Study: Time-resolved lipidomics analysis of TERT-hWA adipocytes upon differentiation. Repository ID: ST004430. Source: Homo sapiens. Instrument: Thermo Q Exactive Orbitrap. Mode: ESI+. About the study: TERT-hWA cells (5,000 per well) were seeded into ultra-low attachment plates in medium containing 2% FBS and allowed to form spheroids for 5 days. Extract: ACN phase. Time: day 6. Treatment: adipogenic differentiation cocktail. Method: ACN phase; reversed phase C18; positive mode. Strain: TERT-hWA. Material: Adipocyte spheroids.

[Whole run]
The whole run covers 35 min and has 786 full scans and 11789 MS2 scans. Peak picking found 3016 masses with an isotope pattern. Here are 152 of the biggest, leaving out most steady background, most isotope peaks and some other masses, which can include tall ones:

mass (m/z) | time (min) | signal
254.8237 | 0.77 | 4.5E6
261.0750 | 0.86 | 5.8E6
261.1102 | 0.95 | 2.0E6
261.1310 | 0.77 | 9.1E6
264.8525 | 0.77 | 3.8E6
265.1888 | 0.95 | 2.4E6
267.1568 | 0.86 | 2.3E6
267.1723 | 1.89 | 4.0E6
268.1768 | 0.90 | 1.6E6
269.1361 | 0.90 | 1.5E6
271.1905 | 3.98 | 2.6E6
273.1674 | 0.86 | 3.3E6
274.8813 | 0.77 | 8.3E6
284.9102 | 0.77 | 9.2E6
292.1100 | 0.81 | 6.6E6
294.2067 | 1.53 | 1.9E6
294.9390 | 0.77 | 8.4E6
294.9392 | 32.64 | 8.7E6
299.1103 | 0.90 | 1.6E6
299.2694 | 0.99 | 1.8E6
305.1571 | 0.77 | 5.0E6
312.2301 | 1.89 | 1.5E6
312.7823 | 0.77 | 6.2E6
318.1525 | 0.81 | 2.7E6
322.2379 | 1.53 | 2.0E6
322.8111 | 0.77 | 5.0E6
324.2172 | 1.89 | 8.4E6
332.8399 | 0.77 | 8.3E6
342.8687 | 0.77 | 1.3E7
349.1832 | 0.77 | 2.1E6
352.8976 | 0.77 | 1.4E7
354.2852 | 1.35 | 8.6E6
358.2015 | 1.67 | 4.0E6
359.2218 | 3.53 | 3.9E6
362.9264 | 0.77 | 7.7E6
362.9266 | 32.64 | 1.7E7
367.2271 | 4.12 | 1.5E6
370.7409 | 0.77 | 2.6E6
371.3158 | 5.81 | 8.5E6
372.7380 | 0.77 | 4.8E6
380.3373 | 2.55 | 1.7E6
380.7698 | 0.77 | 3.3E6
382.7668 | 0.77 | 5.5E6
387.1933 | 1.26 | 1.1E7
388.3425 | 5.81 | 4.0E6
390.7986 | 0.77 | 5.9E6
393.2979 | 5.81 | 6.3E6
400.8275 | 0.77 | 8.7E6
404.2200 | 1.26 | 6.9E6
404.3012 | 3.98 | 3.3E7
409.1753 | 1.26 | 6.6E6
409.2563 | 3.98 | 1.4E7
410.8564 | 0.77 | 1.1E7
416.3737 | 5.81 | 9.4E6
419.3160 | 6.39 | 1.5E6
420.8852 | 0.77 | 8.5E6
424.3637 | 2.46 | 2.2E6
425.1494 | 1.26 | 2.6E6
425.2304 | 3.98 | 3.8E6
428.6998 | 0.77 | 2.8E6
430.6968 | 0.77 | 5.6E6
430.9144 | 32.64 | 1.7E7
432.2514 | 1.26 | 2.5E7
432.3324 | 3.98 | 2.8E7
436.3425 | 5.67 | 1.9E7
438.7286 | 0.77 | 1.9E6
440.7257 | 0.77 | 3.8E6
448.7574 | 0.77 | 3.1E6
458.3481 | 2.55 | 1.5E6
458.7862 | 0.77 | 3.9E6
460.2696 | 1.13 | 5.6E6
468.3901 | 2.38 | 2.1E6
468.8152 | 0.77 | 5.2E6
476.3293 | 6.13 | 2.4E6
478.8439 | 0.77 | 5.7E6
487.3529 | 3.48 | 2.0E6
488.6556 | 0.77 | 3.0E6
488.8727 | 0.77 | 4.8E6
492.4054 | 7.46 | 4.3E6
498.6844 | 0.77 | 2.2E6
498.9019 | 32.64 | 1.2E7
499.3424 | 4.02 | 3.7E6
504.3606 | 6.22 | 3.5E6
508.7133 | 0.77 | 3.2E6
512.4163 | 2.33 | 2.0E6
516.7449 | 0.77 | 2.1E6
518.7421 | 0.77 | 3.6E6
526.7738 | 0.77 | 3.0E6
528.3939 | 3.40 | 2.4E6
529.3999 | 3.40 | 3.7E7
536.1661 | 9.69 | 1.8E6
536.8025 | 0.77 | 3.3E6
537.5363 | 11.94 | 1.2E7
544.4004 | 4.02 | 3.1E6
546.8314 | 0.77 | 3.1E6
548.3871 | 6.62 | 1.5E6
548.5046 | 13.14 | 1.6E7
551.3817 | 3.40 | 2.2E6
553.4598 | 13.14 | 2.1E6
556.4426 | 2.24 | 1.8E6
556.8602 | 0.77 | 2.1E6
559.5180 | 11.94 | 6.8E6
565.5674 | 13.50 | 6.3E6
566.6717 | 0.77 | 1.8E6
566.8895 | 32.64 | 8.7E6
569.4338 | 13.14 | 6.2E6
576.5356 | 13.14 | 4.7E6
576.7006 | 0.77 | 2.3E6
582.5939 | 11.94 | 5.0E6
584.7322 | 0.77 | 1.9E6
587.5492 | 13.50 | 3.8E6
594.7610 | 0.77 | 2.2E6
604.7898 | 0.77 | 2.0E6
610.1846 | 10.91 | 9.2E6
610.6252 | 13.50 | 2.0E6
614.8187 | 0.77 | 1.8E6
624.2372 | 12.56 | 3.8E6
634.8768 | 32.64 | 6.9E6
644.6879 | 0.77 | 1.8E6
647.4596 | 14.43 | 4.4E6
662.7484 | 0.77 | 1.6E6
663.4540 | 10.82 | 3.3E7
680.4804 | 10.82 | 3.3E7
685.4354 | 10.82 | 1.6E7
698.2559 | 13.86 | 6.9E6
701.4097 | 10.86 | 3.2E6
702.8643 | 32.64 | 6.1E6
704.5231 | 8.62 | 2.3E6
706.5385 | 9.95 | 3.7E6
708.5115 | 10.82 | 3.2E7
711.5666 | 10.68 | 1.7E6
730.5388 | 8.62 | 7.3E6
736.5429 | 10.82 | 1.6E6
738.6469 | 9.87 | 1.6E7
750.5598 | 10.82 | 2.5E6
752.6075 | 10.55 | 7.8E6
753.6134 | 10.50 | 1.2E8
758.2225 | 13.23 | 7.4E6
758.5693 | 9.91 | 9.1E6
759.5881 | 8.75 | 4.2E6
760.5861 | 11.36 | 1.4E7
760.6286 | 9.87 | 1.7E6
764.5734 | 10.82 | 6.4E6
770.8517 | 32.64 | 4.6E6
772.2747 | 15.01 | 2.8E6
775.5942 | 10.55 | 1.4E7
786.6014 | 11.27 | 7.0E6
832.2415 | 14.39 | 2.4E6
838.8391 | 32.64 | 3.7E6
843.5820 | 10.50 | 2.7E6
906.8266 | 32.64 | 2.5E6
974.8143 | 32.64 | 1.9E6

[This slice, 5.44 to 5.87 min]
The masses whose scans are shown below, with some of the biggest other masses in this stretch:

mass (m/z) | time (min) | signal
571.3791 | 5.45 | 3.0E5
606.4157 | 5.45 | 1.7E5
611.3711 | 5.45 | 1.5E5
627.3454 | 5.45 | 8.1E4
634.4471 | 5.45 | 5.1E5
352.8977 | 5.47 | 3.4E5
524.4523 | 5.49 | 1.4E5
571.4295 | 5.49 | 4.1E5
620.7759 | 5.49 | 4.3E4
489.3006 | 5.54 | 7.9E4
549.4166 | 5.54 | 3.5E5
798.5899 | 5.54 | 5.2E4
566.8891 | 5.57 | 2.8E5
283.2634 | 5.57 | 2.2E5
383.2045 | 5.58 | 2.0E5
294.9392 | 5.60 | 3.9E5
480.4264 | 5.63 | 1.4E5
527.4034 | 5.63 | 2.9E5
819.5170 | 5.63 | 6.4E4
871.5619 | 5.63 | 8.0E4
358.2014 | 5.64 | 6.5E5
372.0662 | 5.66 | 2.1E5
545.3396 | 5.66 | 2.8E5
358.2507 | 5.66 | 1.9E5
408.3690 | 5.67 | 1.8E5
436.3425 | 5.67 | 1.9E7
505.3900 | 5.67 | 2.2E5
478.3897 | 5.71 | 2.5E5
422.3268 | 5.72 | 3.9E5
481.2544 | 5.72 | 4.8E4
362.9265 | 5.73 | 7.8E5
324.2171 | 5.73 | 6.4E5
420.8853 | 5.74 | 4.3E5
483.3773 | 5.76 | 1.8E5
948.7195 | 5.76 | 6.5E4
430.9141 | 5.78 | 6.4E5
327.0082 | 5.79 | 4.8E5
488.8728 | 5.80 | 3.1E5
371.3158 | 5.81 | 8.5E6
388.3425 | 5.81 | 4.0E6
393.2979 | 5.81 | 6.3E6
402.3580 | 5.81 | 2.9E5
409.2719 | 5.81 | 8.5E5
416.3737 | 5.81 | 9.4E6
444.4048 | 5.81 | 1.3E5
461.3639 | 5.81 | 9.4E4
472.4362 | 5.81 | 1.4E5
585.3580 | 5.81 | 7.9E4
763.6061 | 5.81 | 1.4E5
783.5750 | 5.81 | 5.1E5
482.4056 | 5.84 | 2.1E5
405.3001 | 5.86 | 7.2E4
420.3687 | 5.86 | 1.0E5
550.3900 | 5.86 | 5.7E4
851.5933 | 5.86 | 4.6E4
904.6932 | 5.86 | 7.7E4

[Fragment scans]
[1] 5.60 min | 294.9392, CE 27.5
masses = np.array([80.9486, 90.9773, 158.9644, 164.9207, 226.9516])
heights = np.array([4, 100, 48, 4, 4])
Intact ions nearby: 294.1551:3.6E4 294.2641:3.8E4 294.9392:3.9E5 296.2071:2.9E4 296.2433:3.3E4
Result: Likely salt cluster ion. (p = 0.80)

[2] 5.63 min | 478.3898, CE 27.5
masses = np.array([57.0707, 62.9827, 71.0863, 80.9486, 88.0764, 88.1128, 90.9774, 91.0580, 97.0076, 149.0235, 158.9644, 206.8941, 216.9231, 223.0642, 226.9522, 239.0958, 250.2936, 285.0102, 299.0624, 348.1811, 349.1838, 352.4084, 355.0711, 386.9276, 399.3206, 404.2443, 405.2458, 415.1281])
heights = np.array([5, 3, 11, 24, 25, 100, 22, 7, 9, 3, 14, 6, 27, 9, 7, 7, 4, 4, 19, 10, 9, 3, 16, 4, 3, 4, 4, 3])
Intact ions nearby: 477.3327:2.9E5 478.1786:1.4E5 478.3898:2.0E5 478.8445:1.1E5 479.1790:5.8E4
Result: Ion formula probably C29H52NO4+. This scan alone may not settle the call. (p = 0.84) The spectrum may be mixed.
Peak assignments: 88.1128: C5H14N+; 88.0764: C4H10NO+; 71.0863: C5H11+; 57.0707: C4H9+

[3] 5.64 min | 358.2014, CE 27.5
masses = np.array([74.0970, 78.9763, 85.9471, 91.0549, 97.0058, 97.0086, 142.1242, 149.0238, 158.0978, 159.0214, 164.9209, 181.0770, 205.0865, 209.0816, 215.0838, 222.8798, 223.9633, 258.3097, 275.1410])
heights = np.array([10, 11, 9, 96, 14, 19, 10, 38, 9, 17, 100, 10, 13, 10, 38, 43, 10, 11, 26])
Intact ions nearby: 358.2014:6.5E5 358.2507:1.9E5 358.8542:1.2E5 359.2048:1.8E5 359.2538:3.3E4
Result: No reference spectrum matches. No confident formula. By mass alone: 91.0549 C7H7+, 74.0970 C4H12N+. Commonly read as 91.0549 (benzyl or tropylium), though other structures fit.

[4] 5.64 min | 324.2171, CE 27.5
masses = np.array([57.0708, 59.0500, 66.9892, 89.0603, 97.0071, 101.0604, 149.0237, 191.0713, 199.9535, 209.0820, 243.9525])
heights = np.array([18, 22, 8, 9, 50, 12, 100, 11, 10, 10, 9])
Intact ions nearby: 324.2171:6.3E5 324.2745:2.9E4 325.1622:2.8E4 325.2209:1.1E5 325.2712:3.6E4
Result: Likely formula C18H26O4 ([M+NH4]+, ion C18H30NO4+). (p = 0.74). Likely class: Benzene and substituted derivatives.
Chance of each structure for C18H26O4 [M+NH4]+: 2-O-heptyl 1-O-propyl benzene-1,2-dicarboxylate, CCCCCCCOC(=O)c1ccccc1C(=O)OCCC (16%); CCCOC(=O)c1ccccc1C(=O)OC(C(C)C)C(C)C (6%); 4-O-heptyl 1-O-propyl benzene-1,4-dicarboxylate, CCCCCCCOC(=O)c1ccc(C(=O)OCCC)cc1 (5%); 3-O-heptyl 1-O-propyl benzene-1,3-dicarboxylate, CCCCCCCOC(=O)c1cccc(C(=O)OCCC)c1 (3%); none of these (70%)
Peak assignments: 209.0820: C11H13O4+ (C7H17N lost); 149.0237: C8H5O3+; 101.0604: C5H9O2+; 59.0500: C3H7O+; 57.0708: C4H9+

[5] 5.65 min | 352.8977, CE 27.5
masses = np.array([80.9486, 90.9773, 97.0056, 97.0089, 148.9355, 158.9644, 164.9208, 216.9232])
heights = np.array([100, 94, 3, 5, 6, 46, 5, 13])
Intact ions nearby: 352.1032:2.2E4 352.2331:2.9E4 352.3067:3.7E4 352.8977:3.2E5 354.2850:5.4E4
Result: Likely inorganic or metal-containing ion. (p = 0.80)

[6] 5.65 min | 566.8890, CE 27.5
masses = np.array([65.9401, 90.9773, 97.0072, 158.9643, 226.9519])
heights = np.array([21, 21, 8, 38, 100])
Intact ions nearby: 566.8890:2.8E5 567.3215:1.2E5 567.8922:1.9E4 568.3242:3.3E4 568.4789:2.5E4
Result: Likely salt cluster ion. (p = 0.80)

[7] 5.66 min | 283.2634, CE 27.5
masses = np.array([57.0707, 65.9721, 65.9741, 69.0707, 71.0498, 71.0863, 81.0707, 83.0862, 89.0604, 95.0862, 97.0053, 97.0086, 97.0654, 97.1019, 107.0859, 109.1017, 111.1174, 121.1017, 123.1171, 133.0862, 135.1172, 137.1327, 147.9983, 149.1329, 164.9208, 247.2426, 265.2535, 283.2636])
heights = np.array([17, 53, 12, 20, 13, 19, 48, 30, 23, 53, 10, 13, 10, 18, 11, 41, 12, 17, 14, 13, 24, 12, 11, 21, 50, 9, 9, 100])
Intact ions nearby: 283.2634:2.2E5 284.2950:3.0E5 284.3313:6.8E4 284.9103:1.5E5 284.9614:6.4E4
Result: Likely formula C18H34O2 ([M+H]+, ion C18H35O2+). (p = 0.90).
Peak assignments: 283.2636: C18H35O2+ precursor; 265.2535: C18H33O+ (H2O lost); 247.2426: C18H31+ (2 H2O lost); 149.1329: C11H17+; 137.1327: C10H17+ (C8H18O2 lost); 135.1172: C10H15+; 123.1171: C9H15+ (C9H20O2 lost); 121.1017: C9H13+; 111.1174: C8H15+ (C10H20O2 lost); 109.1017: C8H13+ (C10H22O2 lost); 107.0859: C8H11+; 97.1019: C7H13+ (C11H22O2 lost); 97.0654: C6H9O+ (C12H26O lost); 95.0862: C7H11+ (C11H24O2 lost); 83.0862: C6H11+; 81.0707: C6H9+; 71.0863: C5H11+; 71.0498: C4H7O+; 69.0707: C5H9+; 57.0707: C4H9+

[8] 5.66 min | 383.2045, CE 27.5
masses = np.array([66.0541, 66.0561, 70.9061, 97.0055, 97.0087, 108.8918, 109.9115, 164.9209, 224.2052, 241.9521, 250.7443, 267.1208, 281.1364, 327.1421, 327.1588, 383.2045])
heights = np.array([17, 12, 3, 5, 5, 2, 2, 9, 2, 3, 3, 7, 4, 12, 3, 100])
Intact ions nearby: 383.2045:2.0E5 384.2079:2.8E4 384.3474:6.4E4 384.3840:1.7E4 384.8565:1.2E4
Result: Ion formula C18H32NaO7+; adduct and structure open.

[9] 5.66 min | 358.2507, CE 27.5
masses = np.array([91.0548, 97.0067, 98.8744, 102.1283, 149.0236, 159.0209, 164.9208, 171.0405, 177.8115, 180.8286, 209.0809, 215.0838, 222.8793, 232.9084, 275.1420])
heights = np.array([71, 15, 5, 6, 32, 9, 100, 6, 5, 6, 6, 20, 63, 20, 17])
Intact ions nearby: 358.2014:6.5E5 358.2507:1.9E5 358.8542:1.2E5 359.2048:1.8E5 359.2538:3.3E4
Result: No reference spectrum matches. No confident formula. By mass alone: 102.1283 C6H16N+, 91.0548 C7H7+. Commonly read as 91.0548 (benzyl or tropylium), though other structures fit. The spectrum may be mixed.

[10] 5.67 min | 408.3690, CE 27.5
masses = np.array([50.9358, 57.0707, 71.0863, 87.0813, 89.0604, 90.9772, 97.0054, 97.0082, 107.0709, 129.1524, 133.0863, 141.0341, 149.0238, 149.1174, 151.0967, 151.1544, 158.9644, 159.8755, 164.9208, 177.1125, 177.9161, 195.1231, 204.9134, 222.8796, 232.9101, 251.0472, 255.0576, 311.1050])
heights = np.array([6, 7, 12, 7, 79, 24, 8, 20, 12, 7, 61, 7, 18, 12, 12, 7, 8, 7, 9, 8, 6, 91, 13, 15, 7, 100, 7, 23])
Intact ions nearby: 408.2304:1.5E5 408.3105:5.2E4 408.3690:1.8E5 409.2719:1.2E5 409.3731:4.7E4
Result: Ion formula probably C22H50NO5+. (p = 0.64) The spectrum may be mixed.
Chance of each structure for C22H46O5 [M+NH4]+: 2-[2-[2-(2-tetradecoxyethoxy)ethoxy]ethoxy]ethanol, CCCCCCCCCCCCCCOCCOCCOCCOCCO (39%); CCCCCCCCCCCCC(C)OCCOCCOCCOCCO (in silico) (3%); none of these (58%)
Peak assignments: 195.1231: C8H19O5+; 151.0967: C6H15O4+; 149.1174: C7H17O3+; 107.0709: C4H11O3+; 87.0813: C5H11O+; 71.0863: C5H11+; 57.0707: C4H9+

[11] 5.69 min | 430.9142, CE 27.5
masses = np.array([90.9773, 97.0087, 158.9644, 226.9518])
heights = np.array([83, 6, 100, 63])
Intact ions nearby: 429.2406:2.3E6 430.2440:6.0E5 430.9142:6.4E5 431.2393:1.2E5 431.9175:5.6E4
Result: Likely salt cluster ion. (p = 0.84)

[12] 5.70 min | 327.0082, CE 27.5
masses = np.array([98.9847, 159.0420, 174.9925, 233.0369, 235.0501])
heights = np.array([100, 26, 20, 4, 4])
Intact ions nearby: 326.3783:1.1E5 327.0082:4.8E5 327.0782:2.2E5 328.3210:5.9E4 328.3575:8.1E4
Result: Ion formula probably C9H19Cl3O4P+.

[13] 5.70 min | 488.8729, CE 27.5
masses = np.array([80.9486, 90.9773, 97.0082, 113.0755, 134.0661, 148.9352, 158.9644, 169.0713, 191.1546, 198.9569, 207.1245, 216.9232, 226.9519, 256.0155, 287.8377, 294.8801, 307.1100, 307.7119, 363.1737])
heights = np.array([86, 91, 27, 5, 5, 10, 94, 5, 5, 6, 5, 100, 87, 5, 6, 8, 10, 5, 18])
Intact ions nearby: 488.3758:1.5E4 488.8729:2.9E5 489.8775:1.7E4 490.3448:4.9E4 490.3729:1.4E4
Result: Likely inorganic or metal-containing ion. (p = 0.80)

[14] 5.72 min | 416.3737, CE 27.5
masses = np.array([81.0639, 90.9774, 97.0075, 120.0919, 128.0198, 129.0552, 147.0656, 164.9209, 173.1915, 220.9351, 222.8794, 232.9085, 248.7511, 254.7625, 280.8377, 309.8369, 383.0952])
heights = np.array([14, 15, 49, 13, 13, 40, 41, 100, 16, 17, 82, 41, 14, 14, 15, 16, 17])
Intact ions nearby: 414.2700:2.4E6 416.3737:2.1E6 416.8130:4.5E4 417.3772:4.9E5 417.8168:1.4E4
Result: Ion formula probably C24H50NO4+. This scan alone may not settle the call. Much of the strong signal is not assigned to this ion.

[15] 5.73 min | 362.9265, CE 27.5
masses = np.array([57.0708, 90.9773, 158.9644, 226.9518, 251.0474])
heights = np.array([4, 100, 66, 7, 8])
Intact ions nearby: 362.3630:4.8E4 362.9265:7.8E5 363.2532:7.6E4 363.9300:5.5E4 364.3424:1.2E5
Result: Likely salt cluster ion. (p = 0.94)

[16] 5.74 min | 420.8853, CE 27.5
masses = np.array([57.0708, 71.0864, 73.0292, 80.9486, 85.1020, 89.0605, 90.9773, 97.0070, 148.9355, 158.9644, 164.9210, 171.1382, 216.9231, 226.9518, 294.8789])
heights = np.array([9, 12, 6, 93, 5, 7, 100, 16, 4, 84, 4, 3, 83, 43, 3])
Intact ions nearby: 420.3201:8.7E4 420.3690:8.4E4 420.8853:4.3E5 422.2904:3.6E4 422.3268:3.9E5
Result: Likely inorganic or metal-containing ion. (p = 0.80)

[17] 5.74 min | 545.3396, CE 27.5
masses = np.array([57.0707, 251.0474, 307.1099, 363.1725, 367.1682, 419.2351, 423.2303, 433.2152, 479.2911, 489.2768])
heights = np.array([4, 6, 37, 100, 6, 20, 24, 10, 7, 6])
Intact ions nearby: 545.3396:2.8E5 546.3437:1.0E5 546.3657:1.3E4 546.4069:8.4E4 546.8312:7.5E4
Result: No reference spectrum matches. Formula candidates: C32H50O5P+ 0.87. Top candidate: [M+H]+ of C32H49O5P. Under C32H50O5P+: fragment formulas: 489.2768 C28H42O5P+, 433.2152 C24H34O5P+, 423.2303 C23H36O5P+, 419.2351 C24H36O4P+, 367.1682 C19H28O5P+, 363.1725 C20H28O4P+, 307.1099 C16H20O4P+, 251.0474 C12H12O4P+.

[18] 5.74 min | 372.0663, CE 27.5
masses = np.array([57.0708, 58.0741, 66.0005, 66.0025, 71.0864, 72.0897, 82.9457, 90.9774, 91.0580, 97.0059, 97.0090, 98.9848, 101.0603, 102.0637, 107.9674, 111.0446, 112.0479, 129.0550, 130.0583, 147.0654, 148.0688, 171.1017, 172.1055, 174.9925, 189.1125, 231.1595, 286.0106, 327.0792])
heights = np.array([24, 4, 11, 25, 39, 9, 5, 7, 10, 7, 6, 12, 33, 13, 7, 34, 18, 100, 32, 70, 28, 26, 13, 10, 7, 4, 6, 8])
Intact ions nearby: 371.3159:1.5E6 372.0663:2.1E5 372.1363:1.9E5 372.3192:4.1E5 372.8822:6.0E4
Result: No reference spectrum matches. No confident formula. By mass alone: 171.1017 C9H15O3+, 147.0654 C6H11O4+, 129.0550 C6H9O3+, 111.0446 C6H7O2+, 101.0603 C5H9O2+. The spectrum may be mixed.

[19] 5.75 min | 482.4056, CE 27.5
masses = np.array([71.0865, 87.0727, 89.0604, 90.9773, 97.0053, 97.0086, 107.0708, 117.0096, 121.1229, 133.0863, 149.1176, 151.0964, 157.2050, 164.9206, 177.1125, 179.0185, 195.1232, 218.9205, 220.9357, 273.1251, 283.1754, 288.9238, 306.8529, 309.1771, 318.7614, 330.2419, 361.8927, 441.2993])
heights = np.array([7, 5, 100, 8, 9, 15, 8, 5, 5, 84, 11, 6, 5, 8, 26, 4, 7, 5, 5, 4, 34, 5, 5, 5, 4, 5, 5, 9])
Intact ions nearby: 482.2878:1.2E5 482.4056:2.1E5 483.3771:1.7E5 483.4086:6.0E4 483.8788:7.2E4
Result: Likely formula C25H52O7 ([M+NH4]+, ion C25H56NO7+). (p = 0.87). Likely class: Organooxygen compounds.
Chance of each structure for C25H52O7 [M+NH4]+: CCCCCCCCCCCCCOCCOCCOCCOCCOCCOCCO (27%); CCCCCCCCCCCC(C)OCCOCCOCCOCCOCCOCCO (in silico) (8%); none of these (65%)
Peak assignments: 283.1754: C12H27O7+ (C13H29N lost); 195.1232: C8H19O5+; 151.0964: C6H15O4+; 149.1176: C7H17O3+; 107.0708: C4H11O3+; 71.0865: C5H11+

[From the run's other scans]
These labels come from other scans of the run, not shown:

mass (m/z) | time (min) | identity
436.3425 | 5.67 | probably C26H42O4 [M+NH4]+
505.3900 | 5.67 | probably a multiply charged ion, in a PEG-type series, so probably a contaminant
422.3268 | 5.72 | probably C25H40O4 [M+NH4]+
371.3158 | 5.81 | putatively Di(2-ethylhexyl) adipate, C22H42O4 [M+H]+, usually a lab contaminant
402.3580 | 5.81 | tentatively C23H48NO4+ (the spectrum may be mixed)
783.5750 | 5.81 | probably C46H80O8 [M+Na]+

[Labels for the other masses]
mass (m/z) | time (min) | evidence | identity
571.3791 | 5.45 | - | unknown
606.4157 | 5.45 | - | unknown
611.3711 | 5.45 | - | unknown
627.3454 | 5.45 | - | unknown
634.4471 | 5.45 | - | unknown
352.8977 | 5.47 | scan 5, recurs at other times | probably an inorganic or metal-containing ion (perhaps background, or a peak's tail)
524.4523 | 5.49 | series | likely a PEG-type polymer or detergent, in a series with steps of C2H4O
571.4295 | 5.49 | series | likely a PEG-type polymer or detergent, in a series with steps of C2H4O
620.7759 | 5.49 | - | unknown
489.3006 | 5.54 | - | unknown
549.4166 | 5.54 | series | likely a PEG-type polymer or detergent, in a series with steps of C2H4O
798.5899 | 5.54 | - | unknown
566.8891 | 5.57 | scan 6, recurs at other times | probably a salt cluster ion (perhaps background, or a peak's tail)
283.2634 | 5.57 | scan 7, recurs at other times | probably C18H34O2 [M+H]+ (perhaps background, or a peak's tail)
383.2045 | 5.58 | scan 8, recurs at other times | probably C18H32NaO7+ (perhaps background, or a peak's tail)
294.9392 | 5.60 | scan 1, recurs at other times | probably a salt cluster ion (perhaps background, or a peak's tail)
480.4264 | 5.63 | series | likely a PEG-type polymer or detergent, in a series with steps of C2H4O
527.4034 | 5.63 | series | likely a PEG-type polymer or detergent, in a series with steps of C2H4O
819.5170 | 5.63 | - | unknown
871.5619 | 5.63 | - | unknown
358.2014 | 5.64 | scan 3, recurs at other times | unknown (perhaps background, or a peak's tail)
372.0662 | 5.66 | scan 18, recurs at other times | unknown (perhaps background, or a peak's tail)
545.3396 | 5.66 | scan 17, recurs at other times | unknown (perhaps background, or a peak's tail)
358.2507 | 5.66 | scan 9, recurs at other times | unknown (perhaps background, or a peak's tail)
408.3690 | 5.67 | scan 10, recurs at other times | tentatively C22H50NO5+ (the spectrum may be mixed) (perhaps background, or a peak's tail)
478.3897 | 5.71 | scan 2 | tentatively C29H52NO4+ (the spectrum may be mixed)
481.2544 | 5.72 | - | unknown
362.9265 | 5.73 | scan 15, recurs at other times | probably a salt cluster ion (perhaps background, or a peak's tail)
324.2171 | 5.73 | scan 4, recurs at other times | probably C18H26O4 [M+NH4]+ (perhaps background, or a peak's tail)
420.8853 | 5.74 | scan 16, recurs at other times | probably an inorganic or metal-containing ion (perhaps background, or a peak's tail)
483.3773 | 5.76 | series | likely a PEG-type polymer or detergent, in a series with steps of C2H4O
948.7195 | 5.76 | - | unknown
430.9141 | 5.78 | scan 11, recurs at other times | probably a salt cluster ion (perhaps background, or a peak's tail)
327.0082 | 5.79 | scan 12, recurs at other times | tentatively C9H19Cl3O4P+ (perhaps background, or a peak's tail)
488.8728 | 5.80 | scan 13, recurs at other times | probably an inorganic or metal-containing ion (perhaps background, or a peak's tail)
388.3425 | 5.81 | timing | probably [M+NH4]+ of the molecule that gives 371.3158 (putatively Di(2-ethylhexyl) adipate), usually a lab contaminant
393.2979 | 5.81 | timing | probably [M+Na]+ of the molecule that gives 371.3158 (putatively Di(2-ethylhexyl) adipate), usually a lab contaminant
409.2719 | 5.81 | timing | probably [M+K]+ of the molecule that gives 371.3158 (putatively Di(2-ethylhexyl) adipate), usually a lab contaminant
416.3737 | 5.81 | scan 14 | tentatively C24H50NO4+ (the spectrum may be mixed)
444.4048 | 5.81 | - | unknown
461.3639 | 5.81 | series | likely a PEG-type polymer or detergent, in a series with steps of C2H4O
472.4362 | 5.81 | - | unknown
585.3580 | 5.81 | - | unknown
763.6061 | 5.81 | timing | probably [2M+Na]+ of the molecule that gives 371.3158 (putatively Di(2-ethylhexyl) adipate), usually a lab contaminant
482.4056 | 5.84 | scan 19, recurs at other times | probably C25H52O7 [M+NH4]+ (perhaps background, or a peak's tail)
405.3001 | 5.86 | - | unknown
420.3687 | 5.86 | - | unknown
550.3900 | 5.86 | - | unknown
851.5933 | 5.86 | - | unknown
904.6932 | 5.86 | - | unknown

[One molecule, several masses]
- At 5.81 min, 5 masses probably come from one molecule, putatively Di(2-ethylhexyl) adipate (C22H42O4), usually a lab contaminant: 371.3158 [M+H]+, 393.2979 [M+Na]+, 388.3425 [M+NH4]+, 409.2719 [M+K]+ and 763.6061 [2M+Na]+.